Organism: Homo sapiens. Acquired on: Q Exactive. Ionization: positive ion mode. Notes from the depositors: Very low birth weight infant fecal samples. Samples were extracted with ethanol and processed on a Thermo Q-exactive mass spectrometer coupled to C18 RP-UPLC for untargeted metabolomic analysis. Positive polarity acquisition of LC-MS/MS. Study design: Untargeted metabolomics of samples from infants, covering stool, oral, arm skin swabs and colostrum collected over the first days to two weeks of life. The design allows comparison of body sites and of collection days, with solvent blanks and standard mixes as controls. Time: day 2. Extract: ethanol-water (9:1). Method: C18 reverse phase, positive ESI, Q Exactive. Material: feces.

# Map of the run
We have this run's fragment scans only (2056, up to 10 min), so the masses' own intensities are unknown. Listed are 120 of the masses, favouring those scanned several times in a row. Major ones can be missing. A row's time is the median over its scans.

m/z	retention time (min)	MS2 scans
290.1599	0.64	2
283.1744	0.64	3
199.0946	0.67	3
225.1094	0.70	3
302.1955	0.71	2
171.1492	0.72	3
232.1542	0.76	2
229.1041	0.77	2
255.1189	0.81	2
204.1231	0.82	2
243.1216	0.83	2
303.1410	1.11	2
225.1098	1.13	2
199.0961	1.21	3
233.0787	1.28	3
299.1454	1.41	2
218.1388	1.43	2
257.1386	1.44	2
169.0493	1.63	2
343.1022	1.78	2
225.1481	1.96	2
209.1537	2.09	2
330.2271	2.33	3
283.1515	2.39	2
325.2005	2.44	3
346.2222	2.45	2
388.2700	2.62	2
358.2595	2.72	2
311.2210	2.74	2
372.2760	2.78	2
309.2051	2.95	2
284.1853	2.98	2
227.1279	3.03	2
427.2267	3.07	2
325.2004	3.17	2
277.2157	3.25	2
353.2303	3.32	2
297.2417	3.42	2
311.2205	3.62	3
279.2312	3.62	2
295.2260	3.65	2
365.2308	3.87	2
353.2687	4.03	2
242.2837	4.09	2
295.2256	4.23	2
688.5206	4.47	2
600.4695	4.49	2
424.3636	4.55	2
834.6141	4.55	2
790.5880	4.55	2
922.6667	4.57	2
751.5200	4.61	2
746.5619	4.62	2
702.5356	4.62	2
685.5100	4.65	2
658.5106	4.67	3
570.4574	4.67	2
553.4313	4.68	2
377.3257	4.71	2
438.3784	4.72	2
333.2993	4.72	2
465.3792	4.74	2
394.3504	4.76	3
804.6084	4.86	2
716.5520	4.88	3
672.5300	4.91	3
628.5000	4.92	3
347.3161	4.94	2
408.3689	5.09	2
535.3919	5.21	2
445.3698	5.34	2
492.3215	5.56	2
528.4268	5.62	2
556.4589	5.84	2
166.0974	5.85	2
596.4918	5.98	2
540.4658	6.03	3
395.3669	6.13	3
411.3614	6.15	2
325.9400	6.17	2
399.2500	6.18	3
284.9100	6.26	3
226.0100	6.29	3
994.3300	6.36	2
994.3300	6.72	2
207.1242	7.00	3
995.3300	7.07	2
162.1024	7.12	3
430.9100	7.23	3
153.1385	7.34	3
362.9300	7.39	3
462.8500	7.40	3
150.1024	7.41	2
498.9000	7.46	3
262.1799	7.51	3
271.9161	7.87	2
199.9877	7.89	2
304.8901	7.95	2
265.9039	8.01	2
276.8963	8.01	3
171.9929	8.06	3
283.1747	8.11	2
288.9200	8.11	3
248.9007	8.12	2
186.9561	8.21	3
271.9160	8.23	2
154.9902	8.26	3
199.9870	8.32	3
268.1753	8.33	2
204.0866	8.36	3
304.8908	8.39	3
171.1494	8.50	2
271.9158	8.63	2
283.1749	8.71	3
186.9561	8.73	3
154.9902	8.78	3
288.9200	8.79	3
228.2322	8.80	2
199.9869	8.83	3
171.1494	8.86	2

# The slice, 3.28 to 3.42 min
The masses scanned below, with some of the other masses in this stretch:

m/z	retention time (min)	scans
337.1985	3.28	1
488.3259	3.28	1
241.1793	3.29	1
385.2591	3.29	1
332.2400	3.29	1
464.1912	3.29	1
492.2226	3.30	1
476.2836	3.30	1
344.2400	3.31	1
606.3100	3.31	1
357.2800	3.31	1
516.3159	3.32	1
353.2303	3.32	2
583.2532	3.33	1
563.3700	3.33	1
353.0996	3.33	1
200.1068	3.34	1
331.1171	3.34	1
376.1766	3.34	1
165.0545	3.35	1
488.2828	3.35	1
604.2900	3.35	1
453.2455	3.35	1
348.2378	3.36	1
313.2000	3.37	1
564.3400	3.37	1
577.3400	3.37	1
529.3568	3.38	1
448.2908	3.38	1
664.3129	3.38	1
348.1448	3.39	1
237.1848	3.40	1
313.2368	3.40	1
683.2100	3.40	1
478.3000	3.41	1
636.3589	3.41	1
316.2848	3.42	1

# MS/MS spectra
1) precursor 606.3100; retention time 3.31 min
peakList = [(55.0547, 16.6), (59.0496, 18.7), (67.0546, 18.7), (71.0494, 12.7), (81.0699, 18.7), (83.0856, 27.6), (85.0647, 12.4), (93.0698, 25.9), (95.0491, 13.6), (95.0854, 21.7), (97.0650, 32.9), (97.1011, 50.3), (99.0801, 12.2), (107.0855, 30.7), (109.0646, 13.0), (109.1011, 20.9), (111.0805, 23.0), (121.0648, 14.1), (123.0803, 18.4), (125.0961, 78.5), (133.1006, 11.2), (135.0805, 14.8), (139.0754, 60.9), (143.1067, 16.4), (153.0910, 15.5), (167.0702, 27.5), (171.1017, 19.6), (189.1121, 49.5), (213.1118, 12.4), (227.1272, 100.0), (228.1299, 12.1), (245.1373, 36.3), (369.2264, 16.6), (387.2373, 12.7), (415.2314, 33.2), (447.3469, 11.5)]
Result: Small ions: 133.1006 C10H13+, 109.1011 C8H13+, 107.0855 C8H11+, 97.1011 C7H13+, 95.0854 C7H11+, 93.0698 C7H9+, 83.0856 C6H11+, 81.0699 C6H9+, 67.0546 C5H7+, 59.0496 C3H7O+, 55.0547 C4H7+. Candidate ion formulas, none certain: C28H48NO13+ 0.28. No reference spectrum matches.

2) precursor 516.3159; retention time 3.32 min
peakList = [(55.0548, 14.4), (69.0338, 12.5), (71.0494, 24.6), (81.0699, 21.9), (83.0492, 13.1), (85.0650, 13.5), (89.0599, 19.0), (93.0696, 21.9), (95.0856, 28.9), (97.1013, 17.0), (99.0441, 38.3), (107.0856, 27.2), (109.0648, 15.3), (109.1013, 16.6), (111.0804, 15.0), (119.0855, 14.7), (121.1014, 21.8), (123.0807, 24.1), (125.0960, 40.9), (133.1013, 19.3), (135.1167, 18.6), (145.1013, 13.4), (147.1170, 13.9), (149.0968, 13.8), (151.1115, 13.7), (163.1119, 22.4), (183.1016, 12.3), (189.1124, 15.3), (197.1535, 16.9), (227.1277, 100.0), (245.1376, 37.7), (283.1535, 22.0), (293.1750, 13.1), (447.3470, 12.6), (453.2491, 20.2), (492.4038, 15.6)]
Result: Tentative composition C26H46NO9+.
Chance of each structure for C26H42O9 [M+NH4]+: Pseudomonic acid D, CC(=CC(=O)OCCCCC=CCCC(=O)O)CC1OCC(CC2OC2C(C)C(C)O)C(O)C1O (0.43); other (0.57)
Assigned peaks: 453.2491 C24H37O8+; 293.1750 C17H25O4+; 283.1535 C15H23O5+; 245.1376 C12H21O5+; 227.1277 C12H19O4+; 197.1535 C12H21O2+; 189.1124 C9H17O4+; 183.1016 C10H15O3+; 163.1119 C11H15O+; 151.1115 C10H15O+; 149.0968 C10H13O+; 147.1170 C11H15+; 145.1013 C11H13+; 135.1167 C10H15+; 133.1013 C10H13+; 125.0960 C8H13O+; 123.0807 C8H11O+; 121.1014 C9H13+; 119.0855 C9H11+; 111.0804 C7H11O+; 109.1013 C8H13+; 109.0648 C7H9O+; 107.0856 C8H11+; 99.0441 C5H7O2+; 97.1013 C7H13+; 95.0856 C7H11+; 93.0696 C7H9+; 89.0599 C4H9O2+; 85.0650 C5H9O+; 83.0492 C5H7O+; 81.0699 C6H9+; 71.0494 C4H7O+; 69.0338 C4H5O+; 55.0548 C4H7+

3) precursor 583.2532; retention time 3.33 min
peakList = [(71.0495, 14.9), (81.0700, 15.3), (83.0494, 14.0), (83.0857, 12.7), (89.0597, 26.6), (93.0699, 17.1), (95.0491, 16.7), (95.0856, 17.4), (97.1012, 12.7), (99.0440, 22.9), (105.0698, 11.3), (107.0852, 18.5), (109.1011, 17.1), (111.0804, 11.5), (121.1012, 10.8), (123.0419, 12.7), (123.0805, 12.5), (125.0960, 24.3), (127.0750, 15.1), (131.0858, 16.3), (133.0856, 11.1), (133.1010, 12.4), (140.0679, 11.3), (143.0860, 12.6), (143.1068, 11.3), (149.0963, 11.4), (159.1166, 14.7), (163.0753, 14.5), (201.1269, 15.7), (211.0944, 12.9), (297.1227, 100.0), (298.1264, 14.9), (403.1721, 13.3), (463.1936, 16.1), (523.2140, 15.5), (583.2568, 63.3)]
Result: Tentative composition C33H35N4O6+. This scan alone may not settle the call.
Assigned peaks: 583.2568 C33H35N4O6+ precursor; 463.1936 C32H23N4+; 403.1721 C20H25N3O6+•; 297.1227 C17H17N2O3+; 211.0944 C9H13N3O3+•; 201.1269 C14H17O+; 163.0753 C10H11O2+; 159.1166 C12H15+; 149.0963 C10H13O+; 143.1068 C8H15O2+; 143.0860 C11H11+; 133.1010 C10H13+; 131.0858 C10H11+; 127.0750 C7H11O2+; 125.0960 C8H13O+; 123.0805 C8H11O+; 123.0419 C5H5N3O+•; 121.1012 C9H13+; 111.0804 C7H11O+; 109.1011 C8H13+; 107.0852 C8H11+; 105.0698 C8H9+; 99.0440 C5H7O2+; 97.1012 C7H13+; 95.0856 C7H11+; 95.0491 C6H7O+; 93.0699 C7H9+; 83.0857 C6H11+; 83.0494 C5H7O+; 81.0700 C6H9+; 71.0495 C4H7O+

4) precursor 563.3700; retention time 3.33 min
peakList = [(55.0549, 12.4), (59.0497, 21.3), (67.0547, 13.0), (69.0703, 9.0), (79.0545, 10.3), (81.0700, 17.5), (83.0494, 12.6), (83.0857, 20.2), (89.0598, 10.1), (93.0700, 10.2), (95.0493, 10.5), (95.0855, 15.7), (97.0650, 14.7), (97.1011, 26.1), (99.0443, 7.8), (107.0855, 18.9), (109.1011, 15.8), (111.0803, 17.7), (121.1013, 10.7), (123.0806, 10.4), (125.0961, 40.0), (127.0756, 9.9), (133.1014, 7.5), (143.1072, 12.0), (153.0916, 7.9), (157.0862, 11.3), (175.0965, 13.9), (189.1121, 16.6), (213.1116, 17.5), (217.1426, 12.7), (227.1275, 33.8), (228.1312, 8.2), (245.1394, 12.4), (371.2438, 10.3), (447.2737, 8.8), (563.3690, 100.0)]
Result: Small ions: 157.0862 C8H13O3+, 143.1072 C8H15O2+, 133.1014 C10H13+, 121.1013 C9H13+, 109.1011 C8H13+, 107.0855 C8H11+, 97.1011 C7H13+, 95.0855 C7H11+, 93.0700 C7H9+, 89.0598 C4H9O2+, 83.0857 C6H11+, 83.0494 C5H7O+, 81.0700 C6H9+, 79.0545 C6H7+, 69.0703 C5H9+, 67.0547 C5H7+, 59.0497 C3H7O+, 55.0549 C4H7+. Candidate ion formulas, none certain: C29H56O8P+ 0.30; C31H51N2O7+ 0.09. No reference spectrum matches.

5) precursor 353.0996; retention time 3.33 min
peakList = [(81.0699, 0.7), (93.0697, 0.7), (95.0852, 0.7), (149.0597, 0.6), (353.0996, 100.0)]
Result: Ion C18H18NaO6+, likely [M+Na]+ of C18H18O6; structure open. This scan alone may not settle the call.
Assigned peaks: 353.0996 C18H18NaO6+ precursor; 149.0597 C9H9O2+; 95.0852 C7H11+; 93.0697 C7H9+; 81.0699 C6H9+

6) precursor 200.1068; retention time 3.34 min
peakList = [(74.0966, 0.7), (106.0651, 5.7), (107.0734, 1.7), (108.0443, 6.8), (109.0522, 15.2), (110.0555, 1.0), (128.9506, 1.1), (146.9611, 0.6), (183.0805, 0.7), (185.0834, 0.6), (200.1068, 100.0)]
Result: Ion C13H14NO+, likely [M+H]+ of C13H13NO; structure open. Class: Benzene and substituted derivatives.
Chance of each structure for C13H13NO [M+H]+: p-(p-Toluidino)phenol, Cc1ccc(Nc2ccc(O)cc2)cc1 (0.16); 4-(2-methylanilino)phenol, Cc1ccccc1Nc1ccc(O)cc1 (0.03); other (0.81)
Assigned peaks: 200.1068 C13H14NO+ precursor; 183.0805 C13H11O+; 109.0522 C6H7NO+•; 108.0443 C6H6NO+; 107.0734 C7H9N+•; 106.0651 C7H8N+

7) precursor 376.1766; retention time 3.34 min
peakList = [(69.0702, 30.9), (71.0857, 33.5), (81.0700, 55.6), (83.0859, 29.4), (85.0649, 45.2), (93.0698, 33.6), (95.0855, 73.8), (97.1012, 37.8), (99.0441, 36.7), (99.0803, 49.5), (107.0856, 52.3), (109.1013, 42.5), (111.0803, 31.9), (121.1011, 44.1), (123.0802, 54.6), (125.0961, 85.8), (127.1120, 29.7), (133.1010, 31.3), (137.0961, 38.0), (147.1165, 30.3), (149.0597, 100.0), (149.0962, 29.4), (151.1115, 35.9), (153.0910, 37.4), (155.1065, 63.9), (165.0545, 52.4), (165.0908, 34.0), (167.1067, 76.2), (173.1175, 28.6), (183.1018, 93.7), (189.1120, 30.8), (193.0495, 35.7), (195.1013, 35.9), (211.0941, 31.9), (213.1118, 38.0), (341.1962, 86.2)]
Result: Tentative composition C20H26NO6+. This scan alone may not settle the call.
Assigned peaks: 213.1118 C11H17O4+; 195.1013 C11H15O3+; 193.0495 C10H9O4+; 189.1120 C9H17O4+; 183.1018 C10H15O3+; 173.1175 C9H17O3+; 167.1067 C10H15O2+; 165.0908 C10H13O2+; 165.0545 C9H9O3+; 155.1065 C9H15O2+; 153.0910 C9H13O2+; 151.1115 C10H15O+; 149.0962 C10H13O+; 149.0597 C9H9O2+; 147.1165 C11H15+; 137.0961 C9H13O+; 133.1010 C10H13+; 127.1120 C8H15O+; 125.0961 C8H13O+; 123.0802 C8H11O+; 121.1011 C9H13+; 111.0803 C7H11O+; 109.1013 C8H13+; 107.0856 C8H11+; 99.0803 C6H11O+; 99.0441 C5H7O2+; 97.1012 C7H13+; 95.0855 C7H11+; 93.0698 C7H9+; 85.0649 C5H9O+; 83.0859 C6H11+; 81.0700 C6H9+; 71.0857 C5H11+; 69.0702 C5H9+

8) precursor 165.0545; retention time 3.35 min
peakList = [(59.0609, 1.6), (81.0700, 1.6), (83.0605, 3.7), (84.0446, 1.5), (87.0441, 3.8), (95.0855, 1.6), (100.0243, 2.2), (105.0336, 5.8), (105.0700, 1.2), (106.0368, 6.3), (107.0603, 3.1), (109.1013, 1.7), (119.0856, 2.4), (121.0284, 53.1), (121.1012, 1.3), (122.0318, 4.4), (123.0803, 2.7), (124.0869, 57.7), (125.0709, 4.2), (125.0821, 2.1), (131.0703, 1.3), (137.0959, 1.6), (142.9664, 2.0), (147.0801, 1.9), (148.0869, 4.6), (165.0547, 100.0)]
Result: Tentative composition C9H9O3+.

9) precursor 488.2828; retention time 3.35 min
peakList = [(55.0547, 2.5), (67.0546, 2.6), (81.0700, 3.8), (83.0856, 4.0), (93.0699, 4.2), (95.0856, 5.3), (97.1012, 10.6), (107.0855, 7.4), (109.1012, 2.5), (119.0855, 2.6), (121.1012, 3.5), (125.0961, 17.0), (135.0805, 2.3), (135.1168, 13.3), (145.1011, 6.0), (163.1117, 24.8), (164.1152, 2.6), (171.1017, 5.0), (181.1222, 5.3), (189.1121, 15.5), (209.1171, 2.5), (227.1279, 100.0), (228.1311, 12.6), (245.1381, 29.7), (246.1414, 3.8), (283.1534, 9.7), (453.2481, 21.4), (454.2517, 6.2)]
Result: Precursor loses H2O + NH3 to 453.2481. Small ions: 145.1011 C11H13+, 135.1168 C10H15+, 107.0855 C8H11+, 97.1012 C7H13+, 95.0856 C7H11+. Candidate ion formulas, none certain: C24H42NO9+ 0.11. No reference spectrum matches.

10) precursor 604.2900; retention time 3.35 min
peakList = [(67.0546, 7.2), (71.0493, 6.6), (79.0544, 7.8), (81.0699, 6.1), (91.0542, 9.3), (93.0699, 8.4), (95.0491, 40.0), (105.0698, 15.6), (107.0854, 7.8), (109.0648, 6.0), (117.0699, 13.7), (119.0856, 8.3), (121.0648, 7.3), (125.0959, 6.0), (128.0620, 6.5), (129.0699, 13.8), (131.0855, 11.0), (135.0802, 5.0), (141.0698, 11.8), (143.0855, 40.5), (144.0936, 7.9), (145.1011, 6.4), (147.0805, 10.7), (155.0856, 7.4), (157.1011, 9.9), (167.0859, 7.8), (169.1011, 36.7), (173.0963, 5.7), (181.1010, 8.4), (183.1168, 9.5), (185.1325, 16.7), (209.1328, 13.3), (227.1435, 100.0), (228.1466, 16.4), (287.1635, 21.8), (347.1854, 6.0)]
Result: Small ions: 169.1011 C13H13+, 157.1011 C12H13+, 155.0856 C12H11+, 145.1011 C11H13+, 143.0855 C11H11+, 141.0698 C11H9+, 131.0855 C10H11+, 129.0699 C10H9+, 119.0856 C9H11+, 117.0699 C9H9+, 107.0854 C8H11+, 105.0698 C8H9+, 93.0699 C7H9+, 91.0542 C7H7+, 81.0699 C6H9+, 79.0544 C6H7+, 67.0546 C5H7+. Candidate ion formulas, none certain: C35H42NO8+ 0.15. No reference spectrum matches.

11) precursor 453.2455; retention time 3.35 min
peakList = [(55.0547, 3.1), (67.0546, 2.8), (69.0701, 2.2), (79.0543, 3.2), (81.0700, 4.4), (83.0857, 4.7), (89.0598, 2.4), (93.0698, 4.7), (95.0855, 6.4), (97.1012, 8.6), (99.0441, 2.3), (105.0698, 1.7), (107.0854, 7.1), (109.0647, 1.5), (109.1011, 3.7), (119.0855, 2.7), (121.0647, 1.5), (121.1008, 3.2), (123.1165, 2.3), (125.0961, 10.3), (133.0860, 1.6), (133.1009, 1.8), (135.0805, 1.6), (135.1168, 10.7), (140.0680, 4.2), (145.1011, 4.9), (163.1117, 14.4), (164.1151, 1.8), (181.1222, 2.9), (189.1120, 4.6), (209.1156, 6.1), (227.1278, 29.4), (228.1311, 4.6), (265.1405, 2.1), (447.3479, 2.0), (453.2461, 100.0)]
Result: Tentative composition C24H37O8+. This ion alone may not settle the call.
Assigned peaks: 453.2461 C24H37O8+ precursor; 227.1278 C12H19O4+; 189.1120 C9H17O4+; 181.1222 C11H17O2+; 163.1117 C11H15O+; 145.1011 C11H13+; 135.1168 C10H15+; 135.0805 C9H11O+; 133.1009 C10H13+; 133.0860 C6H13O3+; 125.0961 C8H13O+; 123.1165 C9H15+; 121.1008 C9H13+; 121.0647 C8H9O+; 119.0855 C9H11+; 109.1011 C8H13+; 109.0647 C7H9O+; 107.0854 C8H11+; 105.0698 C8H9+; 99.0441 C5H7O2+; 97.1012 C7H13+; 95.0855 C7H11+; 93.0698 C7H9+; 89.0598 C4H9O2+; 83.0857 C6H11+; 81.0700 C6H9+; 79.0543 C6H7+; 69.0701 C5H9+; 67.0546 C5H7+; 55.0547 C4H7+

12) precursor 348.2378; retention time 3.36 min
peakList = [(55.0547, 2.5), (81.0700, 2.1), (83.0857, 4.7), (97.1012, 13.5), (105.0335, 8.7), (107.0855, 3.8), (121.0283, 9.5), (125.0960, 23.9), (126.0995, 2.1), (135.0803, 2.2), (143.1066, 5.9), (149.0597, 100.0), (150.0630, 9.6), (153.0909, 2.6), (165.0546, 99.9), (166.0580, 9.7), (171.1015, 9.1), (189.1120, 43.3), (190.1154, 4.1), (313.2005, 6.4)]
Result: Ion C17H34NO6+, likely [M+NH4]+ of C17H30O6; structure open.
Assigned peaks: 313.2005 C17H29O5+; 189.1120 C9H17O4+; 171.1015 C9H15O3+; 165.0546 C9H9O3+; 149.0597 C9H9O2+; 143.1066 C8H15O2+; 125.0960 C8H13O+; 121.0283 C7H5O2+; 105.0335 C7H5O+; 97.1012 C7H13+; 83.0857 C6H11+

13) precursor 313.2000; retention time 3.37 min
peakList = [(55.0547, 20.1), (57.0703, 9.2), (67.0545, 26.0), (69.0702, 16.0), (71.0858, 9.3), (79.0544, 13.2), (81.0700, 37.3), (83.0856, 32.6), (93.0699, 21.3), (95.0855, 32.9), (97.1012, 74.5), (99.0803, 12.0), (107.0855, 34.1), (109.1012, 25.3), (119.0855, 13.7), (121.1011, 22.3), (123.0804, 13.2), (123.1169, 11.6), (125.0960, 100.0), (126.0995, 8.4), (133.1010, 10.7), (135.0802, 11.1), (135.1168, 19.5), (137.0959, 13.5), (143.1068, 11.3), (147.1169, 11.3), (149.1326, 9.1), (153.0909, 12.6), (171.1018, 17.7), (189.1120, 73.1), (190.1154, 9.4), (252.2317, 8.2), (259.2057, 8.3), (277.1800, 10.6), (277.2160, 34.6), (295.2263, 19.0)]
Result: Elutes with scan 12, and the two masses fit one molecule, C17H30O6, as [M+NH4]+ there and [M+H-H2O]+ here. So this ion is probably C17H29O5+.
Assigned peaks: 277.1800 C17H25O3+; 189.1120 C9H17O4+; 171.1018 C9H15O3+; 153.0909 C9H13O2+; 149.1326 C11H17+; 147.1169 C11H15+; 143.1068 C8H15O2+; 137.0959 C9H13O+; 135.1168 C10H15+; 135.0802 C9H11O+; 133.1010 C10H13+; 125.0960 C8H13O+; 123.1169 C9H15+; 123.0804 C8H11O+; 121.1011 C9H13+; 119.0855 C9H11+; 109.1012 C8H13+; 107.0855 C8H11+; 99.0803 C6H11O+; 97.1012 C7H13+; 95.0855 C7H11+; 93.0699 C7H9+; 83.0856 C6H11+; 81.0700 C6H9+; 79.0544 C6H7+; 71.0858 C5H11+; 69.0702 C5H9+; 67.0545 C5H7+; 57.0703 C4H9+; 55.0547 C4H7+

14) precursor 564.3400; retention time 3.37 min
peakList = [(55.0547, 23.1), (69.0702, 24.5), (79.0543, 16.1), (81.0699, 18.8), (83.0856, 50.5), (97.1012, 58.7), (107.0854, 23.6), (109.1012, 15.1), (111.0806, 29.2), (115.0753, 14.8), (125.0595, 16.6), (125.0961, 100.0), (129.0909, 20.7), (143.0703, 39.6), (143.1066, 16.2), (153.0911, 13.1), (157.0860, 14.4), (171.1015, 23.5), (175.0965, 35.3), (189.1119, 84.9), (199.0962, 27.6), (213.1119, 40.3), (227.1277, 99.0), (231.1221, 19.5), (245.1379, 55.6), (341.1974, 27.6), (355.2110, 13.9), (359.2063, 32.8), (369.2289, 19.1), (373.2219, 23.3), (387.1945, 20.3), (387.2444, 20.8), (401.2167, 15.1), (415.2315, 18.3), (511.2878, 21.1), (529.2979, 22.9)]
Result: Tentative composition C27H50NO11+.
Assigned peaks: 529.2979 C27H45O10+; 511.2878 C27H43O9+; 415.2315 C21H35O8+; 401.2167 C20H33O8+; 373.2219 C19H33O7+; 369.2289 C20H33O6+; 359.2063 C18H31O7+; 355.2110 C19H31O6+; 341.1974 C18H29O6+; 245.1379 C12H21O5+; 231.1221 C11H19O5+; 227.1277 C12H19O4+; 213.1119 C11H17O4+; 199.0962 C10H15O4+; 189.1119 C9H17O4+; 175.0965 C8H15O4+; 171.1015 C9H15O3+; 157.0860 C8H13O3+; 153.0911 C9H13O2+; 143.1066 C8H15O2+; 143.0703 C7H11O3+; 129.0909 C7H13O2+; 125.0961 C8H13O+; 125.0595 C7H9O2+; 115.0753 C6H11O2+; 111.0806 C7H11O+; 109.1012 C8H13+; 107.0854 C8H11+; 97.1012 C7H13+; 83.0856 C6H11+; 81.0699 C6H9+; 79.0543 C6H7+; 69.0702 C5H9+; 55.0547 C4H7+

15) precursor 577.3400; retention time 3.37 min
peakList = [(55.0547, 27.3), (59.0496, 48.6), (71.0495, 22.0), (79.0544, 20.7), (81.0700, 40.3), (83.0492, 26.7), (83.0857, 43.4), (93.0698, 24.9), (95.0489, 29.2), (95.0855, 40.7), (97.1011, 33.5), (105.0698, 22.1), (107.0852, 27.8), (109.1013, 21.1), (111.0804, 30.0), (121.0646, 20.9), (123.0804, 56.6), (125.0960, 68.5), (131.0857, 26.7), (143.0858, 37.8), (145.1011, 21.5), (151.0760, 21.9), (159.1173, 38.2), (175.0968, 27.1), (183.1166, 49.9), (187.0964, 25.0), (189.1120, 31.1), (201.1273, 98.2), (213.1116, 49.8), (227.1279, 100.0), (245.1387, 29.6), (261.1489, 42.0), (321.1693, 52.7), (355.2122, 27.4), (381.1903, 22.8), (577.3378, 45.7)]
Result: Tentative composition C32H49O9+. This scan alone may not settle the call.
Assigned peaks: 577.3378 C32H49O9+ precursor; 381.1903 C20H29O7+; 355.2122 C19H31O6+; 321.1693 C18H25O5+; 261.1489 C16H21O3+; 245.1387 C12H21O5+; 227.1279 C12H19O4+; 213.1116 C11H17O4+; 201.1273 C14H17O+; 189.1120 C9H17O4+; 187.0964 C9H15O4+; 183.1166 C14H15+; 175.0968 C8H15O4+; 159.1173 C12H15+; 151.0760 C9H11O2+; 145.1011 C11H13+; 143.0858 C11H11+; 131.0857 C10H11+; 125.0960 C8H13O+; 123.0804 C8H11O+; 121.0646 C8H9O+; 111.0804 C7H11O+; 109.1013 C8H13+; 107.0852 C8H11+; 105.0698 C8H9+; 97.1011 C7H13+; 95.0855 C7H11+; 95.0489 C6H7O+; 93.0698 C7H9+; 83.0857 C6H11+; 83.0492 C5H7O+; 81.0700 C6H9+; 79.0544 C6H7+; 71.0495 C4H7O+; 59.0496 C3H7O+; 55.0547 C4H7+

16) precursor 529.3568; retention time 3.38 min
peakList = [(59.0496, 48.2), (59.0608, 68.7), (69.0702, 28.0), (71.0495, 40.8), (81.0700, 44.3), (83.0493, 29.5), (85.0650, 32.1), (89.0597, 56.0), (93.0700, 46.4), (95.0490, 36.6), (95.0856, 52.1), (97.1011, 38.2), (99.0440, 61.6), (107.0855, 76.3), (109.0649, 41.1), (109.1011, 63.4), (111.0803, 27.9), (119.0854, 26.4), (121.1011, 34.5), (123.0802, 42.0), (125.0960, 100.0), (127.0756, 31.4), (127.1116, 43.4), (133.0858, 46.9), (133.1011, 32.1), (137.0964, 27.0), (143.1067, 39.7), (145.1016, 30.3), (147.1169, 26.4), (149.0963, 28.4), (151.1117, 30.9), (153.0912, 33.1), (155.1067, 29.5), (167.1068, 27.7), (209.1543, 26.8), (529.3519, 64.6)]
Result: Small ions: 147.1169 C11H15+, 145.1016 C11H13+, 137.0964 C9H13O+, 133.1011 C10H13+, 121.1011 C9H13+, 119.0854 C9H11+, 109.1011 C8H13+, 107.0855 C8H11+, 97.1011 C7H13+, 95.0856 C7H11+, 93.0700 C7H9+, 89.0597 C4H9O2+, 81.0700 C6H9+, 71.0495 C4H7O+, 69.0702 C5H9+, 59.0608 C2H7N2+, 59.0496 C3H7O+. No confident formula. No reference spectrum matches.

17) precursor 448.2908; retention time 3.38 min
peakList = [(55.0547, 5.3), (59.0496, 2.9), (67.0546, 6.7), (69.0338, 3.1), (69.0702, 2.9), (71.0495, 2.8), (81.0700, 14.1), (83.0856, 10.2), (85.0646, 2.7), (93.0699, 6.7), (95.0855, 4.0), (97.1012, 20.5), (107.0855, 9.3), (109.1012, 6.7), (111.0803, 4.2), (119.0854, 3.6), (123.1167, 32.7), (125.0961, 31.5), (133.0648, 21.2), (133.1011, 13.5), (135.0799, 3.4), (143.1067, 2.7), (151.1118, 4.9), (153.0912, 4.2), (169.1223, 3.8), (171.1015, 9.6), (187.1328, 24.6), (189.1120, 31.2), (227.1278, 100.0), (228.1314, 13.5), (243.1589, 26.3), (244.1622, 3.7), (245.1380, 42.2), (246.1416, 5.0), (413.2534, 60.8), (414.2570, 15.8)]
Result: Tentative composition C22H42NO8+.
Assigned peaks: 413.2534 C22H37O7+; 245.1380 C12H21O5+; 243.1589 C13H23O4+; 227.1278 C12H19O4+; 189.1120 C9H17O4+; 187.1328 C10H19O3+; 171.1015 C9H15O3+; 153.0912 C9H13O2+; 151.1118 C10H15O+; 133.1011 C10H13+; 133.0648 C9H9O+; 125.0961 C8H13O+; 123.1167 C9H15+; 111.0803 C7H11O+; 109.1012 C8H13+; 107.0855 C8H11+; 97.1012 C7H13+; 95.0855 C7H11+; 93.0699 C7H9+; 83.0856 C6H11+; 81.0700 C6H9+; 67.0546 C5H7+; 55.0547 C4H7+

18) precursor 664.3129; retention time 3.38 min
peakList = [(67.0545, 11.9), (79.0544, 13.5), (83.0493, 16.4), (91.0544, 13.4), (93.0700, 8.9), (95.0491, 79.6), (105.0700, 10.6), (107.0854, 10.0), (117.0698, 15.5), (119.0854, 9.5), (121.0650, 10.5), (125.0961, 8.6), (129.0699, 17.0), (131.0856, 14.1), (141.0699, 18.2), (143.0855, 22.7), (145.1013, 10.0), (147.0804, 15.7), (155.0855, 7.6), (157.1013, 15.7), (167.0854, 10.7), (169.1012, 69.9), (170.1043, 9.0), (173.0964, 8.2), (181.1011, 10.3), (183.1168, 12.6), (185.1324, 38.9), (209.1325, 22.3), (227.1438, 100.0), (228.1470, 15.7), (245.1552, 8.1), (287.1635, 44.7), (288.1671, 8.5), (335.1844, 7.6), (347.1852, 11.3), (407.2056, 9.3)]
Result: Tentative composition C30H50NO15+. This scan alone may not settle the call.
Assigned peaks: 407.2056 C22H31O7+; 347.1852 C20H27O5+; 335.1844 C19H27O5+; 287.1635 C18H23O3+; 245.1552 C16H21O2+; 227.1438 C16H19O+; 209.1325 C16H17+; 185.1324 C14H17+; 183.1168 C14H15+; 181.1011 C14H13+; 173.0964 C12H13O+; 169.1012 C13H13+; 167.0854 C13H11+; 157.1013 C12H13+; 155.0855 C12H11+; 147.0804 C10H11O+; 145.1013 C11H13+; 143.0855 C11H11+; 141.0699 C11H9+; 131.0856 C10H11+; 129.0699 C10H9+; 125.0961 C8H13O+; 121.0650 C8H9O+; 119.0854 C9H11+; 117.0698 C9H9+; 107.0854 C8H11+; 105.0700 C8H9+; 95.0491 C6H7O+; 93.0700 C7H9+; 91.0544 C7H7+; 83.0493 C5H7O+; 79.0544 C6H7+; 67.0545 C5H7+

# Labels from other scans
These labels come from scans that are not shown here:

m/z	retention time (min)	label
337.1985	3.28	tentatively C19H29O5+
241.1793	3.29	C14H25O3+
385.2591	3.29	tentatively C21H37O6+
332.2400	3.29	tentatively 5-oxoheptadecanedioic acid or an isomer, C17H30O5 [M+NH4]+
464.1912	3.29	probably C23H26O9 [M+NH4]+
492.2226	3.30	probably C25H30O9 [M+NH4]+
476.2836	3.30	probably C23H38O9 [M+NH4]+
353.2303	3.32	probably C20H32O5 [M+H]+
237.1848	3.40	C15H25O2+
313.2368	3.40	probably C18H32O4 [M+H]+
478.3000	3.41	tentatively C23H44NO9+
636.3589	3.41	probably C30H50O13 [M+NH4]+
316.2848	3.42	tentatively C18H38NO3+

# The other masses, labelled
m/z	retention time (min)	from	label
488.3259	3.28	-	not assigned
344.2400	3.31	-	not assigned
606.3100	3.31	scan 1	not assigned
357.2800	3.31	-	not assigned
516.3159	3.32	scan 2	tentatively C26H46NO9+
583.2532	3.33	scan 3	tentatively C33H35N4O6+
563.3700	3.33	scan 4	not assigned
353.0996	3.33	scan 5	probably C18H18O6 [M+Na]+
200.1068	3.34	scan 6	probably C13H13NO [M+H]+
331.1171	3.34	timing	probably [M+H]+ of the molecule that gives 353.0996 (C18H18O6)
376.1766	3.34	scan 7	tentatively C20H26NO6+
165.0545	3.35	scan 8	tentatively C9H9O3+
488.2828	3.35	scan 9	not assigned
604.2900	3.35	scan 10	not assigned
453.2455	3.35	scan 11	tentatively C24H37O8+
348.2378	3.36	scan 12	probably C17H30O6 [M+NH4]+
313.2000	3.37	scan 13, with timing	probably [M+H-H2O]+ of the molecule that gives 348.2378 (C17H30O6)
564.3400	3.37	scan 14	tentatively C27H50NO11+
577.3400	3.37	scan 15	tentatively C32H49O9+
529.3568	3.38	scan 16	not assigned
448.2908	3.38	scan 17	tentatively C22H42NO8+
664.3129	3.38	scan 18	tentatively C30H50NO15+
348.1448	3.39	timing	probably [M+NH4]+ of the molecule that gives 353.0996 (C18H18O6)
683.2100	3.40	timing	probably [2M+Na]+ of the molecule that gives 353.0996 (C18H18O6)

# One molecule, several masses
- At 3.33 min, 4 masses probably come from one molecule, C18H18O6: 353.0996 [M+Na]+, 331.1171 [M+H]+, 348.1448 [M+NH4]+ and 683.2100 [2M+Na]+.
- At 3.36 min, 2 masses probably come from one molecule, C17H30O6: 348.2378 [M+NH4]+ and 313.2000 [M+H-H2O]+.